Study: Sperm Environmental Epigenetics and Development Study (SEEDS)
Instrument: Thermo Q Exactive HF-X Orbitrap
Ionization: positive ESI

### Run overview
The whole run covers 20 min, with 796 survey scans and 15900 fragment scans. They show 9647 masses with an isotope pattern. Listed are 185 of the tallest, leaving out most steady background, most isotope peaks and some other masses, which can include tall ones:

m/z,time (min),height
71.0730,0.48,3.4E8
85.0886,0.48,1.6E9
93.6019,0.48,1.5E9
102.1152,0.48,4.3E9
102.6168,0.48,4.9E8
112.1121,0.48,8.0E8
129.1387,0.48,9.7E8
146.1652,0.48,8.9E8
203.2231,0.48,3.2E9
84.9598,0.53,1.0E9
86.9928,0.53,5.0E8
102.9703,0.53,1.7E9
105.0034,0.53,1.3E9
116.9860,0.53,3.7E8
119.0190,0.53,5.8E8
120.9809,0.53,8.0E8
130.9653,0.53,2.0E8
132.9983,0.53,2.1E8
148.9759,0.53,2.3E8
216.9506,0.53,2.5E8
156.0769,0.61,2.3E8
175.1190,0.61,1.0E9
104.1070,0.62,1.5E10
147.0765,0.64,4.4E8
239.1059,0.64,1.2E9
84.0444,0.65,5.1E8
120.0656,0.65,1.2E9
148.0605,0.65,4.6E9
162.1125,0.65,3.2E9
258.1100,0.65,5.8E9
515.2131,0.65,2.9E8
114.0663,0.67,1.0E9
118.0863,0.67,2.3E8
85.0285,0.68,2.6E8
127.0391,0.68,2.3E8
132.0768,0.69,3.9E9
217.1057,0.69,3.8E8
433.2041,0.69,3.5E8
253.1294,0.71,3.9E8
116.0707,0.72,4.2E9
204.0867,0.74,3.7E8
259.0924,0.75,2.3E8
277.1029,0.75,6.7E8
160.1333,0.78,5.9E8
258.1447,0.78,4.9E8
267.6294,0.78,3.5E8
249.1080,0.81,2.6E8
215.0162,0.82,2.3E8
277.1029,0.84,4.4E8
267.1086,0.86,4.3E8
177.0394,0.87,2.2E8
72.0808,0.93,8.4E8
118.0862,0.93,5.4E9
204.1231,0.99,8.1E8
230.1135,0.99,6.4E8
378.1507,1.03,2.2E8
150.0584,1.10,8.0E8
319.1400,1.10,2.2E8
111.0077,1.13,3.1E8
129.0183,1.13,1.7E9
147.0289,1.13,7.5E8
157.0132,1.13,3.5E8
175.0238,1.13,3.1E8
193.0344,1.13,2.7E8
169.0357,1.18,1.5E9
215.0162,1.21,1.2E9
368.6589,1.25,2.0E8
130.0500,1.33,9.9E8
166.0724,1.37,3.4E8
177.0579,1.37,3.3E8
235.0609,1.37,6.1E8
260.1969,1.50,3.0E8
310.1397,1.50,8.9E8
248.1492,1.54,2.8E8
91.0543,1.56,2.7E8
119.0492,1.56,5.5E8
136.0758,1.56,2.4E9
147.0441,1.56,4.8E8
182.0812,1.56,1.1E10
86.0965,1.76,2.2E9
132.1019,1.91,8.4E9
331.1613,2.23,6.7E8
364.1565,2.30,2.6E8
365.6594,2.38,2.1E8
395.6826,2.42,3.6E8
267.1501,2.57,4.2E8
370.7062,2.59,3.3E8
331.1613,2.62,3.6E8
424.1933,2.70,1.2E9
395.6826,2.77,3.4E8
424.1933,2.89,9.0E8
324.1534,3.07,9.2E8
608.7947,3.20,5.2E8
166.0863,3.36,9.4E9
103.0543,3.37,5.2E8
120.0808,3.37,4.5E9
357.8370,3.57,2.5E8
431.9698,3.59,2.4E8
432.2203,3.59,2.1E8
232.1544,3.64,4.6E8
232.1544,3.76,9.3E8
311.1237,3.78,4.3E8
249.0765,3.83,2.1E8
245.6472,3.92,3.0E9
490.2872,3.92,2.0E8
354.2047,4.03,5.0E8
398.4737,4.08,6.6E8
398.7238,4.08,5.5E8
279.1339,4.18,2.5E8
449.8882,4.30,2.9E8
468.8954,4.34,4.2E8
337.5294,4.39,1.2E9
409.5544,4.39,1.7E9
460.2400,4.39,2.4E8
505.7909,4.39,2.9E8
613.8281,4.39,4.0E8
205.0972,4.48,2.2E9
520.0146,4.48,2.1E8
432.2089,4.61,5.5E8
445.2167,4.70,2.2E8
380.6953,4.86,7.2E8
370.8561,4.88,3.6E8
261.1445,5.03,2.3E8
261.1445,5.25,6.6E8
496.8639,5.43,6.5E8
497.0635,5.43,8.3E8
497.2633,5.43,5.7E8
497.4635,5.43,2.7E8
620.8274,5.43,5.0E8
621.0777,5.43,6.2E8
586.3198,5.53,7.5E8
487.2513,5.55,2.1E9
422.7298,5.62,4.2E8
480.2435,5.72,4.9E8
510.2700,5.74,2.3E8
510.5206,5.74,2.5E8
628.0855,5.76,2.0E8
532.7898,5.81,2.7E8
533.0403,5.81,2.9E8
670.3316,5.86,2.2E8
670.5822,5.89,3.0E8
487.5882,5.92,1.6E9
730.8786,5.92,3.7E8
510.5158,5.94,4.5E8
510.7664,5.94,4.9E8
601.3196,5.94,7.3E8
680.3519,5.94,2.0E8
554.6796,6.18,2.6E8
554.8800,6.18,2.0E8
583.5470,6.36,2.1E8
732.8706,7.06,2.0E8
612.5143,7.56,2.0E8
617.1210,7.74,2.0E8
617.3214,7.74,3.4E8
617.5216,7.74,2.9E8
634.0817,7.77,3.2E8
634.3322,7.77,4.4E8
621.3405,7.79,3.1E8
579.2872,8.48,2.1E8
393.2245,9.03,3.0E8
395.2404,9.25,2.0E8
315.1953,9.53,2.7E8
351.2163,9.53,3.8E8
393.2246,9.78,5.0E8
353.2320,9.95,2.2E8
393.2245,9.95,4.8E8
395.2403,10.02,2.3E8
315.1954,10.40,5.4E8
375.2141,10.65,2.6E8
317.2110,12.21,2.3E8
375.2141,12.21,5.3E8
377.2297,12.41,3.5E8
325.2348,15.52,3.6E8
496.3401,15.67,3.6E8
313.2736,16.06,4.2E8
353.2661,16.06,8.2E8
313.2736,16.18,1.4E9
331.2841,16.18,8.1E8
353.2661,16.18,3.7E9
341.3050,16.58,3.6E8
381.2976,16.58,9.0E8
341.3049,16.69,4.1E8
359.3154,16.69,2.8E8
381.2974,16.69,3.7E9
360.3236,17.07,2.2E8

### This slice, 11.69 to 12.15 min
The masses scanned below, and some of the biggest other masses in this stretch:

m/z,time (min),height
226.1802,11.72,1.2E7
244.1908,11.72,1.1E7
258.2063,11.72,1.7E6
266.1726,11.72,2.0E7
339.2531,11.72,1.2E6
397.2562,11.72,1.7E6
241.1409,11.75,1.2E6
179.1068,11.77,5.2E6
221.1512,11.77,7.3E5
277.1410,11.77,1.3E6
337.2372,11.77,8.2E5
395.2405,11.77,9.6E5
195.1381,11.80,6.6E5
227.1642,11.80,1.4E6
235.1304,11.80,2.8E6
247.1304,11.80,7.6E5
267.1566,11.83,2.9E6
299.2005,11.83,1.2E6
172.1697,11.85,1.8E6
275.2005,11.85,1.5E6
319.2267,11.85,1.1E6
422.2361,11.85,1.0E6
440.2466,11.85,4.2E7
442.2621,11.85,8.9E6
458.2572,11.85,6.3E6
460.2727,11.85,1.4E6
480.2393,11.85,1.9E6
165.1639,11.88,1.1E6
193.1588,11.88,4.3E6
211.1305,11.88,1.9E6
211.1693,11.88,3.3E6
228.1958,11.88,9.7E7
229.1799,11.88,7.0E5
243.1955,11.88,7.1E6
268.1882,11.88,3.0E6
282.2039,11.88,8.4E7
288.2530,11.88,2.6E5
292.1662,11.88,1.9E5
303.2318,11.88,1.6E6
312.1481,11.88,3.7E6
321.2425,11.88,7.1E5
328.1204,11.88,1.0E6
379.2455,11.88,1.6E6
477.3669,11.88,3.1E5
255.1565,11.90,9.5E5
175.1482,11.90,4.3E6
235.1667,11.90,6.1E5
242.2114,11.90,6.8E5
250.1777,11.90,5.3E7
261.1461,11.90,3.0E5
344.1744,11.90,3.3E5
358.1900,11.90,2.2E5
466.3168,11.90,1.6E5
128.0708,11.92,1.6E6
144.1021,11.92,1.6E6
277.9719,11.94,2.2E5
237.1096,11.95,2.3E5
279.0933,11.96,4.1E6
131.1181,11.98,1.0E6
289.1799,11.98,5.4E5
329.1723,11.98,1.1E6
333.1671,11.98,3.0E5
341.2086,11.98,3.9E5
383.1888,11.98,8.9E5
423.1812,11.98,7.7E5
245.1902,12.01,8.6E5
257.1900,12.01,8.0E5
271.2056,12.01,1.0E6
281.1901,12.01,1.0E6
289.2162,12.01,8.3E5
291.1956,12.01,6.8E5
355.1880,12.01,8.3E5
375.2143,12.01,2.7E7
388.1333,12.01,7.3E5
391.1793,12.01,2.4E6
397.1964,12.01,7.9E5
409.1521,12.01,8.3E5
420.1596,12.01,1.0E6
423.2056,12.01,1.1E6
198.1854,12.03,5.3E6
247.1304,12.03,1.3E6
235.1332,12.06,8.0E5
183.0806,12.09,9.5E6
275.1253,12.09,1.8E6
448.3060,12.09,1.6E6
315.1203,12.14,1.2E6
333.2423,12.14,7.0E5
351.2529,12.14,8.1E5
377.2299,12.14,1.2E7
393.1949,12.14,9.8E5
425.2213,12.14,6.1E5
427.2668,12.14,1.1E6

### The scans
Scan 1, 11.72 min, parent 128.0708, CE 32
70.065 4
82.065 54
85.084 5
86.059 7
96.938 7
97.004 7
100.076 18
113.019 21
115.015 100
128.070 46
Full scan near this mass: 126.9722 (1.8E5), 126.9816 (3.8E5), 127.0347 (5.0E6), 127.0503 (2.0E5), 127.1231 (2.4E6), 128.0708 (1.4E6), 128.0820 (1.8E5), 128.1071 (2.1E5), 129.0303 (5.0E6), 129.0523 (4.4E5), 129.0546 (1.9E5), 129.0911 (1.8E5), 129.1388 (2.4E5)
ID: Ion formula C6H10NO2+; adduct and structure open.

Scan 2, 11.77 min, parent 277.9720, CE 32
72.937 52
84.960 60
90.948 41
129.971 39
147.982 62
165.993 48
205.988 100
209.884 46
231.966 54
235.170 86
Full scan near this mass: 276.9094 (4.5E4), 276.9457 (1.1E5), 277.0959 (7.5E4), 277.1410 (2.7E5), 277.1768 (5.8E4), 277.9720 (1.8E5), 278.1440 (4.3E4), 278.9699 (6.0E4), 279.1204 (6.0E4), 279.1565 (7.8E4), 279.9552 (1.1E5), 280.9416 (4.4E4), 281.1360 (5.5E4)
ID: Likely inorganic or metal-containing ion. Confidence 0.80.

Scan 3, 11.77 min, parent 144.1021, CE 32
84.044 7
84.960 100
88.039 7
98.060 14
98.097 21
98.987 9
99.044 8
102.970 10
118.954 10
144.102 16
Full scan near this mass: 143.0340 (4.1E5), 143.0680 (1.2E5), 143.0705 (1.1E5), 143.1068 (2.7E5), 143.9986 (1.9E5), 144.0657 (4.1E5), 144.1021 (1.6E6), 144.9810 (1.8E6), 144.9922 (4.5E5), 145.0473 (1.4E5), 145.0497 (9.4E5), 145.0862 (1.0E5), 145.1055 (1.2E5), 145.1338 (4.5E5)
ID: Ion formula C7H14NO2+; adduct and structure open. Some main peaks are unassigned, so the spectrum may be mixed.

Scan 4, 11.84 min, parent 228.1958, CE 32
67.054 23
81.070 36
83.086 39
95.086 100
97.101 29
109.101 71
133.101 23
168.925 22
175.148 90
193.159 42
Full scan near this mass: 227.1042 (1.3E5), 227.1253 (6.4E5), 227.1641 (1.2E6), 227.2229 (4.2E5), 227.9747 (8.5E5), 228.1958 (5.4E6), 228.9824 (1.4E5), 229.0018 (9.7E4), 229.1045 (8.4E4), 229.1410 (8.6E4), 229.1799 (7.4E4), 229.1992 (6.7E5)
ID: Ion formula C13H26NO2+; adduct and structure open. Confidence 1.00.
Peaks: 67.054 = C5H7+; 81.070 = C6H9+; 83.086 = C6H11+; 95.086 = C7H11+; 97.101 = C7H13+; 109.101 = C8H13+; 133.101 = C10H13+; 175.148 = C13H19+ (loss of 2 H2O + NH3); 193.159 = C13H21O+ (loss of H2O + NH3)

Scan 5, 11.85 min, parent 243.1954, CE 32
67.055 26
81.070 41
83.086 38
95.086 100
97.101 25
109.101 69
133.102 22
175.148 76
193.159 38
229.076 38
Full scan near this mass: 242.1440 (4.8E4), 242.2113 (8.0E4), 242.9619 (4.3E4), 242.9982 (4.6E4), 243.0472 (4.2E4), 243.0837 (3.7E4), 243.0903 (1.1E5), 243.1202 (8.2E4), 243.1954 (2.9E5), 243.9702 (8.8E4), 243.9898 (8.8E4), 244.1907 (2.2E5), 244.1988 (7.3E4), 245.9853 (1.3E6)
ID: Ion formula C14H27O3+; adduct and structure open. Confidence 0.99.
Peaks: 67.055 = C5H7+; 81.070 = C6H9+; 83.086 = C6H11+; 95.086 = C7H11+; 97.101 = C7H13+; 109.101 = C8H13+; 133.102 = C10H13+; 175.148 = C13H19+; 193.159 = C13H21O+

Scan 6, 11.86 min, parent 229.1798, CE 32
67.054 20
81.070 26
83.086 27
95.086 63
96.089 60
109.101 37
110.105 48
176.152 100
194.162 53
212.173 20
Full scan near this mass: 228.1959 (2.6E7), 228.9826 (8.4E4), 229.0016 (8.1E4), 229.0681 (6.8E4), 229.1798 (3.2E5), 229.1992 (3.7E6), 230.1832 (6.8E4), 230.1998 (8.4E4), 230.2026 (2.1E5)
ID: Likely formula C13H24O3 ([M+H]+, ion C13H25O3+). Some main peaks are unassigned, so the spectrum may be mixed. The spectrum may be mixed.

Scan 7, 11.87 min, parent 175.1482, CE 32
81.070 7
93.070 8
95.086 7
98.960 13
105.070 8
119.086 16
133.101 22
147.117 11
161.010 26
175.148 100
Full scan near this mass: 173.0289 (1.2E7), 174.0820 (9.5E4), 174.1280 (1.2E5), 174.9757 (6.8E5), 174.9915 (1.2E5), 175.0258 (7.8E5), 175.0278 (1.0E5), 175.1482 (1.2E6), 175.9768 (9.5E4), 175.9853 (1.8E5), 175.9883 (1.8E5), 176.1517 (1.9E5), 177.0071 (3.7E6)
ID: Comes out with scan 4, whose fragments include this mass, so it may be a piece formed before the scan. Going by this scan only: Ion formula C13H19+; adduct and structure open. A better scan would help confirm this. Confidence 0.97. The spectrum may be mixed.
Peaks: 81.070 = C6H9+ (loss of C7H10); 93.070 = C7H9+ (loss of C6H10); 95.086 = C7H11+ (loss of C6H8); 105.070 = C8H9+ (loss of C5H10); 119.086 = C9H11+ (loss of C4H8); 133.101 = C10H13+ (loss of C3H6); 147.117 = C11H15+ (loss of C2H4); 175.148 = C13H19+ precursor

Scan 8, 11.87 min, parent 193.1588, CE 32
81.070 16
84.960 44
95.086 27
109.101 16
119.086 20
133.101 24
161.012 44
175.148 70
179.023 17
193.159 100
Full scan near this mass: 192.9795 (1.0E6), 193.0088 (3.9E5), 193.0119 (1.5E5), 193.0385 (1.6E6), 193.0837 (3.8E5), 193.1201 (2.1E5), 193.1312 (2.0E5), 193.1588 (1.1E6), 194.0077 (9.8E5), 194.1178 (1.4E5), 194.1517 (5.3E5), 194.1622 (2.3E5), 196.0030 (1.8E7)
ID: Comes out with scan 4, which has this ion among its fragments, so it may be a piece broken off in the ion source. Going by this scan only: Ion formula C13H21O+; adduct and structure open. Confidence 0.94.
Peaks: 81.070 = C6H9+; 95.086 = C7H11+ (loss of C6H10O); 109.101 = C8H13+ (loss of C5H8O); 119.086 = C9H11+ (loss of C4H10O); 133.101 = C10H13+ (loss of C3H8O); 175.148 = C13H19+ (loss of H2O); 193.159 = C13H21O+ precursor

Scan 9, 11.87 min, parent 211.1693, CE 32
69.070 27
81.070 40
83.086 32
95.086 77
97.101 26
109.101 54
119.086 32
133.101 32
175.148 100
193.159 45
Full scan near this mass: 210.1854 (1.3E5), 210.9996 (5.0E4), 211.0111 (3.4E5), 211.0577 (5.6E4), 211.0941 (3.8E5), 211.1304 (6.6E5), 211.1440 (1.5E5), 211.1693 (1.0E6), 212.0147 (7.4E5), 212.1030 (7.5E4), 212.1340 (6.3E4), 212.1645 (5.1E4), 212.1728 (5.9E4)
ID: Elutes with scan 6, and the two masses fit one molecule, C13H24O3, as [M+H]+ there and [M+H-H2O]+ here. So this ion is probably C13H23O2+.
Peaks: 69.070 = C5H9+; 81.070 = C6H9+; 83.086 = C6H11+; 95.086 = C7H11+; 97.101 = C7H13+; 109.101 = C8H13+; 133.101 = C10H13+; 175.148 = C13H19+ (loss of 2 H2O); 193.159 = C13H21O+ (loss of H2O)

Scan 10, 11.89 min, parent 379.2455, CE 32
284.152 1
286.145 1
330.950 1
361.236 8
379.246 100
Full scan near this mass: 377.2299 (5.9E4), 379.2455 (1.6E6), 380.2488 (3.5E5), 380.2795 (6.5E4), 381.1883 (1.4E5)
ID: Ion formula probably C20H36NaO5+. A better scan would help confirm this. Confidence 0.87.
Peaks: 361.236 = C20H34NaO4+ (loss of H2O); 379.246 = C20H36NaO5+ precursor

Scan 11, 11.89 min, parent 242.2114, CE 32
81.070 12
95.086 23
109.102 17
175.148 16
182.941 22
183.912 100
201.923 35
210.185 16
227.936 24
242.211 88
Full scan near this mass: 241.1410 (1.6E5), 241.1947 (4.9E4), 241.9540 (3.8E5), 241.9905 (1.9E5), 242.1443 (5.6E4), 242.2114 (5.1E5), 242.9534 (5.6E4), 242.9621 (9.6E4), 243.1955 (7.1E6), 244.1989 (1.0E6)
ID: Ion formula C14H28NO2+; adduct and structure open. A better scan would help confirm this. Some main peaks are unassigned, so the spectrum may be mixed. The spectrum may be mixed.

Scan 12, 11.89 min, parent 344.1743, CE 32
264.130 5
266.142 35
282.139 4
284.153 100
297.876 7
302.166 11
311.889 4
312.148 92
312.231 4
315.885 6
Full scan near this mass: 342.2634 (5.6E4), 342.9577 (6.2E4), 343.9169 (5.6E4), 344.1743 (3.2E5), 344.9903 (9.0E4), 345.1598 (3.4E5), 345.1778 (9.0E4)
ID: Losses from the precursor: CH4O to 312.148, C2H4O2 to 284.153. No confident formula. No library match.

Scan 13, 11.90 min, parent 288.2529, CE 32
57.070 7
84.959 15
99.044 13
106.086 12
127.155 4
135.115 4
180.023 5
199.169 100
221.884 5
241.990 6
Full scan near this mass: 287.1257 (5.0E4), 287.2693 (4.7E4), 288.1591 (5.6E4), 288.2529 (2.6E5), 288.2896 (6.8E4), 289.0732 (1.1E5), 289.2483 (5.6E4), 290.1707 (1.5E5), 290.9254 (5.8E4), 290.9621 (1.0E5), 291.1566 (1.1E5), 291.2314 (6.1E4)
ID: Ion formula C16H34NO3+; adduct and structure open. Confidence 0.99.
Possible structures for C16H33NO3 [M+H]+ (probability): 18% Lauryl diethanolamide, CCCCCCCCCCCC(=O)N(CCO)CCO; 82% not listed
Peaks: 57.070 = C4H9+; 99.044 = C5H7O2+; 106.086 = C4H12NO2+; 199.169 = C12H23O2+ (loss of C4H11NO)

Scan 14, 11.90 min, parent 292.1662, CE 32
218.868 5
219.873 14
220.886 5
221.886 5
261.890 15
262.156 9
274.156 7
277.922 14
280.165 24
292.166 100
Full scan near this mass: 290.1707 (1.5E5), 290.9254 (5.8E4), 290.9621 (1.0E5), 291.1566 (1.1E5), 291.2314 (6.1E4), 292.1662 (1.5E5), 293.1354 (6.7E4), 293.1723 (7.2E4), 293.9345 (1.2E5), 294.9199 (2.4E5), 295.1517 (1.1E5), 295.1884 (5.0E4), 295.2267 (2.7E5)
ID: Losses from the precursor: H2O to 274.156, CH2O to 262.156. No confident formula. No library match.

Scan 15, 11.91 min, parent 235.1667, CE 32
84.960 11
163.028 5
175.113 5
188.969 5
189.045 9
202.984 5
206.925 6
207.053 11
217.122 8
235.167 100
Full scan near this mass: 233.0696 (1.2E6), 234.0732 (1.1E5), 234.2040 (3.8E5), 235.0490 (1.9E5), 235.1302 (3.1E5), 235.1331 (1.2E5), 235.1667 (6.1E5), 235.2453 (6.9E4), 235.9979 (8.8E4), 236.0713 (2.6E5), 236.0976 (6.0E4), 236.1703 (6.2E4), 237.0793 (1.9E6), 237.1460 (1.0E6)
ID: No confident formula. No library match. The spectrum may be mixed.

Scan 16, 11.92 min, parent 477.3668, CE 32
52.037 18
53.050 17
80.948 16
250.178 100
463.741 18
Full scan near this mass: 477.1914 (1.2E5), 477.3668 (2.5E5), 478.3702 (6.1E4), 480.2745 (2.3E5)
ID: Likely formula C13H25NO2 ([2M+Na]+, ion C26H50N2NaO4+). Confidence 0.89. Class: Fatty Acyls. Another ion of the same compound would help confirm this.
Peaks: 250.178 = C13H25NNaO2+

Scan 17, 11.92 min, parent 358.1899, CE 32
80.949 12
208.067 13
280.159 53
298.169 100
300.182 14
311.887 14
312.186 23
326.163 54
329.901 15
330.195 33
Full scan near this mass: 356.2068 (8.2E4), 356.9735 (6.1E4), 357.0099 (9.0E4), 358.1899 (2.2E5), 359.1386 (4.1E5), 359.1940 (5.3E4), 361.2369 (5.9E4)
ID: Losses from the precursor: CO to 330.195, CH4O to 326.163, C2H4O2 to 298.169. No confident formula. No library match.

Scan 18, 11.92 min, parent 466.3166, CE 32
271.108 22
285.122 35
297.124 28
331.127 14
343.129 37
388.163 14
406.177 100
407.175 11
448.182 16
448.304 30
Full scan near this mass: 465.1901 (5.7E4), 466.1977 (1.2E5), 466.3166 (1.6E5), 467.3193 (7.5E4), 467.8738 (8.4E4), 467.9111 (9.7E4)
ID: Ion formula C26H44NO6+; adduct and structure open. A better scan would help confirm this.

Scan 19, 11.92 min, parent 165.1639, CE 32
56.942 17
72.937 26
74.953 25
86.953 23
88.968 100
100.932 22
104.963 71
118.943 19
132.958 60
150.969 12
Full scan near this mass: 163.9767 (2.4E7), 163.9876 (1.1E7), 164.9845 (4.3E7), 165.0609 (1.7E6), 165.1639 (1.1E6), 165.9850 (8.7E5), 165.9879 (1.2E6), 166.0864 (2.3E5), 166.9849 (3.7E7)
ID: Ion formula C12H21+; adduct and structure open. Another ion of the same compound would help confirm this. Some main peaks are unassigned, so the spectrum may be mixed. The spectrum may be mixed.

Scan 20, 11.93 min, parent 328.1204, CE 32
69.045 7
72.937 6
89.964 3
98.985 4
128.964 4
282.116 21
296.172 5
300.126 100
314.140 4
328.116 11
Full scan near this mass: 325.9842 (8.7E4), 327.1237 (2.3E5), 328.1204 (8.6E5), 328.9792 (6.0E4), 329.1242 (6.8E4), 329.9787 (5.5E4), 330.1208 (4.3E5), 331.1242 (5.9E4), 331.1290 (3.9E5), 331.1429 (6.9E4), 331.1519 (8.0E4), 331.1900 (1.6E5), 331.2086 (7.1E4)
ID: Losses from the precursor: CO to 300.126. Small ions: 69.045 C3H5N2+. Ranked ion formulas (unconfirmed): C15H22NO5S+, score 0.10. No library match.

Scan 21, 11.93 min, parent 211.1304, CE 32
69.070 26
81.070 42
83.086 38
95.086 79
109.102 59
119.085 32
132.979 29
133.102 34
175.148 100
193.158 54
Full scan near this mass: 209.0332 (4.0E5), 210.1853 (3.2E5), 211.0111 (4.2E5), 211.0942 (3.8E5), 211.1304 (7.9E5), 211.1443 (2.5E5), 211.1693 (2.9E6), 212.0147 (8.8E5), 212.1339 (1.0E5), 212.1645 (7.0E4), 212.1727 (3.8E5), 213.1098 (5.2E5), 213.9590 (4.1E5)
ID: Small ions: 83.086 C6H11+, 69.070 C5H9+. No confident formula. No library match. The spectrum may be mixed.

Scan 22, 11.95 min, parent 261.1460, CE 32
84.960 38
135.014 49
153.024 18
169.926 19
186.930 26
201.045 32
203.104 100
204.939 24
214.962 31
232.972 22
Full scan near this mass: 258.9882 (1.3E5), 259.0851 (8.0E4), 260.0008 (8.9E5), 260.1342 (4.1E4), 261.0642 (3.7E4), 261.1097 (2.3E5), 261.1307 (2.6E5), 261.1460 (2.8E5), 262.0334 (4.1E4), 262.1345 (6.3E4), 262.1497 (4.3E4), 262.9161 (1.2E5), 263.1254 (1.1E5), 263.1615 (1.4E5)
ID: Ion formula probably C14H22NaO3+. Another ion of the same compound would help confirm this. The spectrum may be mixed.

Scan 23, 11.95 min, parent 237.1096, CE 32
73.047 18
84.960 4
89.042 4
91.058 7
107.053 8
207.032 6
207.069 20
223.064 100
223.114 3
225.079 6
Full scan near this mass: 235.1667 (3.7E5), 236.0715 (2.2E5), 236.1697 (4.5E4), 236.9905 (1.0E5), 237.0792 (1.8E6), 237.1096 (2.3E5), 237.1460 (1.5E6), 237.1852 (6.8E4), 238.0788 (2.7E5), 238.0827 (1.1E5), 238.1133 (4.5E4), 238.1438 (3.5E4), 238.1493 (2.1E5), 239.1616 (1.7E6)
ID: Likely siloxane background ion. Confidence 0.95. The spectrum may be mixed.

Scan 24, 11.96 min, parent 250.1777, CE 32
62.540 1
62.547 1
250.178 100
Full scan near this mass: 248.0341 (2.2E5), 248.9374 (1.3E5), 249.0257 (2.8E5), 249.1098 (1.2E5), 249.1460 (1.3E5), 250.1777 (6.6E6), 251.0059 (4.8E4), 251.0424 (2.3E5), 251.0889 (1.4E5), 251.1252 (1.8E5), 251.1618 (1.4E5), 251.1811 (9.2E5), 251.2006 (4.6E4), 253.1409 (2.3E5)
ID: Ion formula C13H25NNaO2+; adduct and structure open. Another ion of the same compound would help confirm this.

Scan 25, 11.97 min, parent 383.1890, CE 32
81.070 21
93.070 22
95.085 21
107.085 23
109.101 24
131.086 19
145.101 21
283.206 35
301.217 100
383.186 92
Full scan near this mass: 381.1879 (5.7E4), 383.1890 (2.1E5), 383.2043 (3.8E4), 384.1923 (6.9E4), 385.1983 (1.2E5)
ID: Small ions: 145.101 C11H13+, 131.086 C10H11+, 109.101 C8H13+, 107.085 C8H11+, 95.085 C7H11+, 93.070 C7H9+, 81.070 C6H9+. Ranked ion formulas (unconfirmed): C20H31O5S+, score 0.37. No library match.

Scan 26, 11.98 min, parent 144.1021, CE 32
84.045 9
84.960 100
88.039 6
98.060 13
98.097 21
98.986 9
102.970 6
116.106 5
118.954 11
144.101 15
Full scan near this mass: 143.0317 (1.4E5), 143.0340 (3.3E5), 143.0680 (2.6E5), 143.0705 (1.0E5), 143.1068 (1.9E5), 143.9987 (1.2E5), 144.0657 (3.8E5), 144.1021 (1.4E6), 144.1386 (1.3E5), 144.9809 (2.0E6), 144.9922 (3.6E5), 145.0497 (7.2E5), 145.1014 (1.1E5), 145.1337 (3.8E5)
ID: Ion formula C7H14NO2+; adduct and structure open. Some main peaks are unassigned, so the spectrum may be mixed.

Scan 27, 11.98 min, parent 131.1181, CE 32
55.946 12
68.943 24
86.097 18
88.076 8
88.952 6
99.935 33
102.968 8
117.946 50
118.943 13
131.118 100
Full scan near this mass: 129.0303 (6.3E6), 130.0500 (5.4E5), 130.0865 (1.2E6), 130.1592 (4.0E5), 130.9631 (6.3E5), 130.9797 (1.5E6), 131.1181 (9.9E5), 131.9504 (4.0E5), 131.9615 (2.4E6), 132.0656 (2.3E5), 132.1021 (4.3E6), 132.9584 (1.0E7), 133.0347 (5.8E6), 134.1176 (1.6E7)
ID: Likely inorganic or metal-containing ion. Confidence 0.80. The spectrum may be mixed.

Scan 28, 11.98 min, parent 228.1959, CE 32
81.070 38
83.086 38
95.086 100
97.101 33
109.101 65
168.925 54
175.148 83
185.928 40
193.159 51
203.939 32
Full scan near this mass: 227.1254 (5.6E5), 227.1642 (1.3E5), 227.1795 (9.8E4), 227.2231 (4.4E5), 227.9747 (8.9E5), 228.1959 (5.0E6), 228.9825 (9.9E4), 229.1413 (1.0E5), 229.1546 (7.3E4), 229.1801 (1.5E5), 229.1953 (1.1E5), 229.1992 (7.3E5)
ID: Appears at about the same time as scan 16, and the two masses fit one molecule, C13H25NO2, as [2M+Na]+ there and [M+H]+ here. The ion is then C13H26NO2+.
Peaks: 81.070 = C6H9+; 83.086 = C6H11+; 95.086 = C7H11+; 97.101 = C7H13+; 109.101 = C8H13+; 175.148 = C13H19+ (loss of 2 H2O + NH3); 193.159 = C13H21O+ (loss of H2O + NH3)

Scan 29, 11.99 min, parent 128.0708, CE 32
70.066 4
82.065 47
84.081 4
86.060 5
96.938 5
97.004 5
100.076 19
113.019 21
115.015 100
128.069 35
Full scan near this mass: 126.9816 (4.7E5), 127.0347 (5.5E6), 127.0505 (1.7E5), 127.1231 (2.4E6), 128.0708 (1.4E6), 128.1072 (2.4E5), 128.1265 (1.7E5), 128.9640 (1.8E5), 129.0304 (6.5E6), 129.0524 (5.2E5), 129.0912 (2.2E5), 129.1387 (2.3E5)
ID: Ion formula C6H10NO2+; adduct and structure open.

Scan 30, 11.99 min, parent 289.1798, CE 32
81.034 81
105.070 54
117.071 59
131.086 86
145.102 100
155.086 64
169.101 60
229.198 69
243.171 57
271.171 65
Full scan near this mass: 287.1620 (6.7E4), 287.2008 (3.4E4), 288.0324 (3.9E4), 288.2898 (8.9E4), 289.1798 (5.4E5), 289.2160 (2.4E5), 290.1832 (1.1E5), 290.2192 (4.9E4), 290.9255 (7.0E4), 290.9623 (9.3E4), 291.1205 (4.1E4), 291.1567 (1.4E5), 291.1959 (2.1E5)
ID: Ion formula C18H25O3+; adduct and structure open. Confidence 0.99.
Peaks: 81.034 = C5H5O+; 105.070 = C8H9+; 117.071 = C9H9+; 131.086 = C10H11+; 145.102 = C11H13+; 155.086 = C12H11+; 169.101 = C13H13+

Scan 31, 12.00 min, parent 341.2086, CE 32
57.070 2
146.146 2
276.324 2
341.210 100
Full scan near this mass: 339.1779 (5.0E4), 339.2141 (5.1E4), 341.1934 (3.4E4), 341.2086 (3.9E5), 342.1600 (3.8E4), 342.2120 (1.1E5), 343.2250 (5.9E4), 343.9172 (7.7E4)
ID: Ion formula C20H30NaO3+; adduct and structure open. Another ion of the same compound would help confirm this.

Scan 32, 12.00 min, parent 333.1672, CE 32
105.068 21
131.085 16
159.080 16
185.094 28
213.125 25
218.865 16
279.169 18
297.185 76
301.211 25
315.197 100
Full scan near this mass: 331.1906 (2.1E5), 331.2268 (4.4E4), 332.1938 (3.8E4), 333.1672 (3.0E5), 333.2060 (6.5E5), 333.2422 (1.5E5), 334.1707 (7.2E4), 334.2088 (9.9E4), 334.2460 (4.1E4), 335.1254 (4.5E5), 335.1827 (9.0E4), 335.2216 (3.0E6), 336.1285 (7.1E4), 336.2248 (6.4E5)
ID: No confident formula. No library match. The spectrum may be mixed.

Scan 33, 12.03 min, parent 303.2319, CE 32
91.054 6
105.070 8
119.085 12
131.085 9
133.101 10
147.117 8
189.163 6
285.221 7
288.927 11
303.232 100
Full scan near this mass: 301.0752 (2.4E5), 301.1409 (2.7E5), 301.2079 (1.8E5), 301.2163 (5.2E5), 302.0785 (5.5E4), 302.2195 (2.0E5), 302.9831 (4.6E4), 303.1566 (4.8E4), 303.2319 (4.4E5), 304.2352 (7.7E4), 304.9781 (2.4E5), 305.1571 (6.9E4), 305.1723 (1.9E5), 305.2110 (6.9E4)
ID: Ion formula C20H31O2+; adduct and structure open. Confidence 0.99.
Peaks: 91.054 = C7H7+; 105.070 = C8H9+; 119.085 = C9H11+; 131.085 = C10H11+; 133.101 = C10H13+; 147.117 = C11H15+; 285.221 = C20H29O+ (loss of H2O); 303.232 = C20H31O2+ precursor

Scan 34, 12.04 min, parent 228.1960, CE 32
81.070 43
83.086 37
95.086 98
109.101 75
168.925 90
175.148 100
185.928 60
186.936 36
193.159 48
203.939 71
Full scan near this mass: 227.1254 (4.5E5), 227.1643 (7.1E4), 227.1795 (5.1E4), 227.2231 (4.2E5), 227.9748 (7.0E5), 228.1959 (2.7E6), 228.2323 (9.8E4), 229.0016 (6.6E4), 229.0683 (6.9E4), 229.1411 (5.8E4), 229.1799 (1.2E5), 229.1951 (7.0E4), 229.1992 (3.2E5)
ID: Elutes with scan 16, and the two masses fit one molecule, C13H25NO2, as [2M+Na]+ there and [M+H]+ here. That would make the ion C13H26NO2+.
Peaks: 81.070 = C6H9+; 83.086 = C6H11+; 95.086 = C7H11+; 109.101 = C8H13+; 175.148 = C13H19+ (loss of 2 H2O + NH3); 193.159 = C13H21O+ (loss of H2O + NH3)

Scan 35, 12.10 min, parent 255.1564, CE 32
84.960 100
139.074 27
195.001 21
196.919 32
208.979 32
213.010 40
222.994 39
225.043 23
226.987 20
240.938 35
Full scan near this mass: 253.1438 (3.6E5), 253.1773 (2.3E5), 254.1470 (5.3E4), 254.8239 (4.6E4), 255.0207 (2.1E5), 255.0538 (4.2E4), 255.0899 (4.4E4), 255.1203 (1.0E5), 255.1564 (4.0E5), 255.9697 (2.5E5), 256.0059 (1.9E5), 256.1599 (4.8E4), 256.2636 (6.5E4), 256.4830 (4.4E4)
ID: No confident formula. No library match. The spectrum may be mixed.

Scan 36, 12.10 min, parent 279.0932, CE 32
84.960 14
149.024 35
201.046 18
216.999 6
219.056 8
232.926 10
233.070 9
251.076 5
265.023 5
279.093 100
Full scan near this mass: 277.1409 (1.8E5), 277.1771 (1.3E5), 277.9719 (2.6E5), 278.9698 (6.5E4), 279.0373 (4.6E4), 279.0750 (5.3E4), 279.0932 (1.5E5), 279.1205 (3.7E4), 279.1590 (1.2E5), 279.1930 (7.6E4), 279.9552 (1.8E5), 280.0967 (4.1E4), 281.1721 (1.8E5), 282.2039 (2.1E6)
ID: Ion formula C18H16OP+; adduct and structure open. The spectrum may be mixed.

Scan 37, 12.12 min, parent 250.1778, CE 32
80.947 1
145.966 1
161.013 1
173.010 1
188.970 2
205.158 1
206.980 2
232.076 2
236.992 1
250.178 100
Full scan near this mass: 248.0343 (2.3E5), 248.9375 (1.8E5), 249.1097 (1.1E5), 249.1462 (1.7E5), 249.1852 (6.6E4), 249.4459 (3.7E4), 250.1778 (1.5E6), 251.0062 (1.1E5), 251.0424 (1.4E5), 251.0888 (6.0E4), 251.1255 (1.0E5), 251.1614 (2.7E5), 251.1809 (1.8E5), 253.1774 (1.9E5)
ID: Ion formula C13H25NNaO2+; adduct and structure open. Another ion of the same compound would help confirm this.

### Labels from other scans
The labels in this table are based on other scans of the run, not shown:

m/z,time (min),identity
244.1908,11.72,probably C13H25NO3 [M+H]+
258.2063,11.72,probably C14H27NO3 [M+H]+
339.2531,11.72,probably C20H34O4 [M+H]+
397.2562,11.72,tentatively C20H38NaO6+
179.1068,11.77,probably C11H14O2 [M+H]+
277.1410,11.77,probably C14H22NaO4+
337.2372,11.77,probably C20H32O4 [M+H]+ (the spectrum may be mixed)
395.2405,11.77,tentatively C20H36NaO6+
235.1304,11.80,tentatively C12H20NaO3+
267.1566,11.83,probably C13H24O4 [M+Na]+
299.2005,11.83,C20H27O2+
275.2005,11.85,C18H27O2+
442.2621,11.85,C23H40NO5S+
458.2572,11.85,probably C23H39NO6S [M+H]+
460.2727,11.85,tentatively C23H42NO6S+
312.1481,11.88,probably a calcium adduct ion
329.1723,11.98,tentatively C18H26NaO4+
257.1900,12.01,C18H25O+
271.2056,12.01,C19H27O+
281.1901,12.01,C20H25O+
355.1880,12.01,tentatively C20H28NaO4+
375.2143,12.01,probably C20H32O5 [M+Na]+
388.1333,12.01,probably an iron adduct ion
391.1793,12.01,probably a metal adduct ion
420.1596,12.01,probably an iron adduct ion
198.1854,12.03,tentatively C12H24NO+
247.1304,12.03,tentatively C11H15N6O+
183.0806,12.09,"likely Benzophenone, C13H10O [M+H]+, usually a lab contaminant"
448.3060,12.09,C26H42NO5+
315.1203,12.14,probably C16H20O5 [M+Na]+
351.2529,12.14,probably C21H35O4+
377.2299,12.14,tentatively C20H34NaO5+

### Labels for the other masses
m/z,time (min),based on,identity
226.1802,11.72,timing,probably [M+H-H2O]+ of the molecule that gives 244.1908 (C13H25NO3)
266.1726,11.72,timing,probably [M+Na]+ of the molecule that gives 244.1908 (C13H25NO3)
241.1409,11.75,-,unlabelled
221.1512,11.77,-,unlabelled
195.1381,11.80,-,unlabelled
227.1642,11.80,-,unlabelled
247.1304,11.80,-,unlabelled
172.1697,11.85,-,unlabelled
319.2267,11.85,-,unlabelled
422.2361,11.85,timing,probably [M+H-2H2O]+ of the molecule that gives 458.2572 (C23H39NO6S)
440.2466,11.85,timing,probably [M+H-H2O]+ of the molecule that gives 458.2572 (C23H39NO6S)
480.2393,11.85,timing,probably [M+Na]+ of the molecule that gives 458.2572 (C23H39NO6S)
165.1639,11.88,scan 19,probably C12H21+ (the spectrum may be mixed)
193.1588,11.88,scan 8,C13H21O+
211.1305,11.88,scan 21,unlabelled
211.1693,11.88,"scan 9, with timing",probably [M+H-H2O]+ of the molecule that gives 229.1799 (C13H24O3)
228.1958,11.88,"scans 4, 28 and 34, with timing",probably [M+H]+ of the molecule that gives 477.3669 (C13H25NO2)
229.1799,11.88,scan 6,probably C13H24O3 [M+H]+ (the spectrum may be mixed)
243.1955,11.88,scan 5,C14H27O3+
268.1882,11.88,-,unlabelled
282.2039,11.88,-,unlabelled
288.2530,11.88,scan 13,C16H34NO3+
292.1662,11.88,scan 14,unlabelled
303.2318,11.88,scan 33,C20H31O2+
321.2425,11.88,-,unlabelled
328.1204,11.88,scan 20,unlabelled
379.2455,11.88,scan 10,tentatively C20H36NaO5+
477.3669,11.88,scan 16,probably C13H25NO2 [2M+Na]+
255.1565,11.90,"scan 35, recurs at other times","unlabelled (perhaps background, or a peak's tail)"
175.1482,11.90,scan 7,probably C13H19+ (the spectrum may be mixed)
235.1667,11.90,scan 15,unlabelled
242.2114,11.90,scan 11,probably C14H28NO2+ (the spectrum may be mixed)
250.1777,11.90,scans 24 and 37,probably C13H25NNaO2+
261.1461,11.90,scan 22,tentatively C14H22NaO3+ (the spectrum may be mixed)
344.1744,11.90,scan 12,unlabelled
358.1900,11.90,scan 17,unlabelled
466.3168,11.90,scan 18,probably C26H44NO6+
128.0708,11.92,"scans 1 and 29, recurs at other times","probably C6H10NO2+ (perhaps background, or a peak's tail)"
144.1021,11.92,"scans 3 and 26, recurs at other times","probably C7H14NO2+ (the spectrum may be mixed) (perhaps background, or a peak's tail)"
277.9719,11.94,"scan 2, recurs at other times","probably an inorganic or metal-containing ion (perhaps background, or a peak's tail)"
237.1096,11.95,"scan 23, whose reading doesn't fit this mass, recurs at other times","unlabelled (perhaps background, or a peak's tail)"
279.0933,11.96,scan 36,probably C18H16OP+ (the spectrum may be mixed)
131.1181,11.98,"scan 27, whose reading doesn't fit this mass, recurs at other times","unlabelled (perhaps background, or a peak's tail)"
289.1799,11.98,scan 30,C18H25O3+
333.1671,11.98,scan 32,unlabelled
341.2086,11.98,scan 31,probably C20H30NaO3+
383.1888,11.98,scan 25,unlabelled
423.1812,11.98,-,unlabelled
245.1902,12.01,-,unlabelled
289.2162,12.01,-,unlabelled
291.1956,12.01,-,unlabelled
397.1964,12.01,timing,probably [M+2Na-H]+ of the molecule that gives 375.2143 (C20H32O5)
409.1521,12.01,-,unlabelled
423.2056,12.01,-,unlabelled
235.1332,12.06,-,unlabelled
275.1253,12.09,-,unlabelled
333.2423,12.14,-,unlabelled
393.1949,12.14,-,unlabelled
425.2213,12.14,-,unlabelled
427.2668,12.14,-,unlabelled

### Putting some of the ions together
- At 11.72 min, 3 masses probably come from one molecule, C13H25NO3: 244.1908 [M+H]+, 266.1726 [M+Na]+ and 226.1802 [M+H-H2O]+.
- At 11.85 min, 4 masses probably come from one molecule, C23H39NO6S: 458.2572 [M+H]+, 480.2393 [M+Na]+, 440.2466 [M+H-H2O]+ and 422.2361 [M+H-2H2O]+.
- At 11.88 min, 2 masses probably come from one molecule, C13H24O3: 229.1799 [M+H]+ and 211.1693 [M+H-H2O]+.
- At 11.88 min, 2 masses probably come from one molecule, C13H25NO2: 477.3669 [2M+Na]+ and 228.1958 [M+H]+.
- At 12.01 min, 2 masses probably come from one molecule, C20H32O5: 375.2143 [M+Na]+ and 397.1964 [M+2Na-H]+.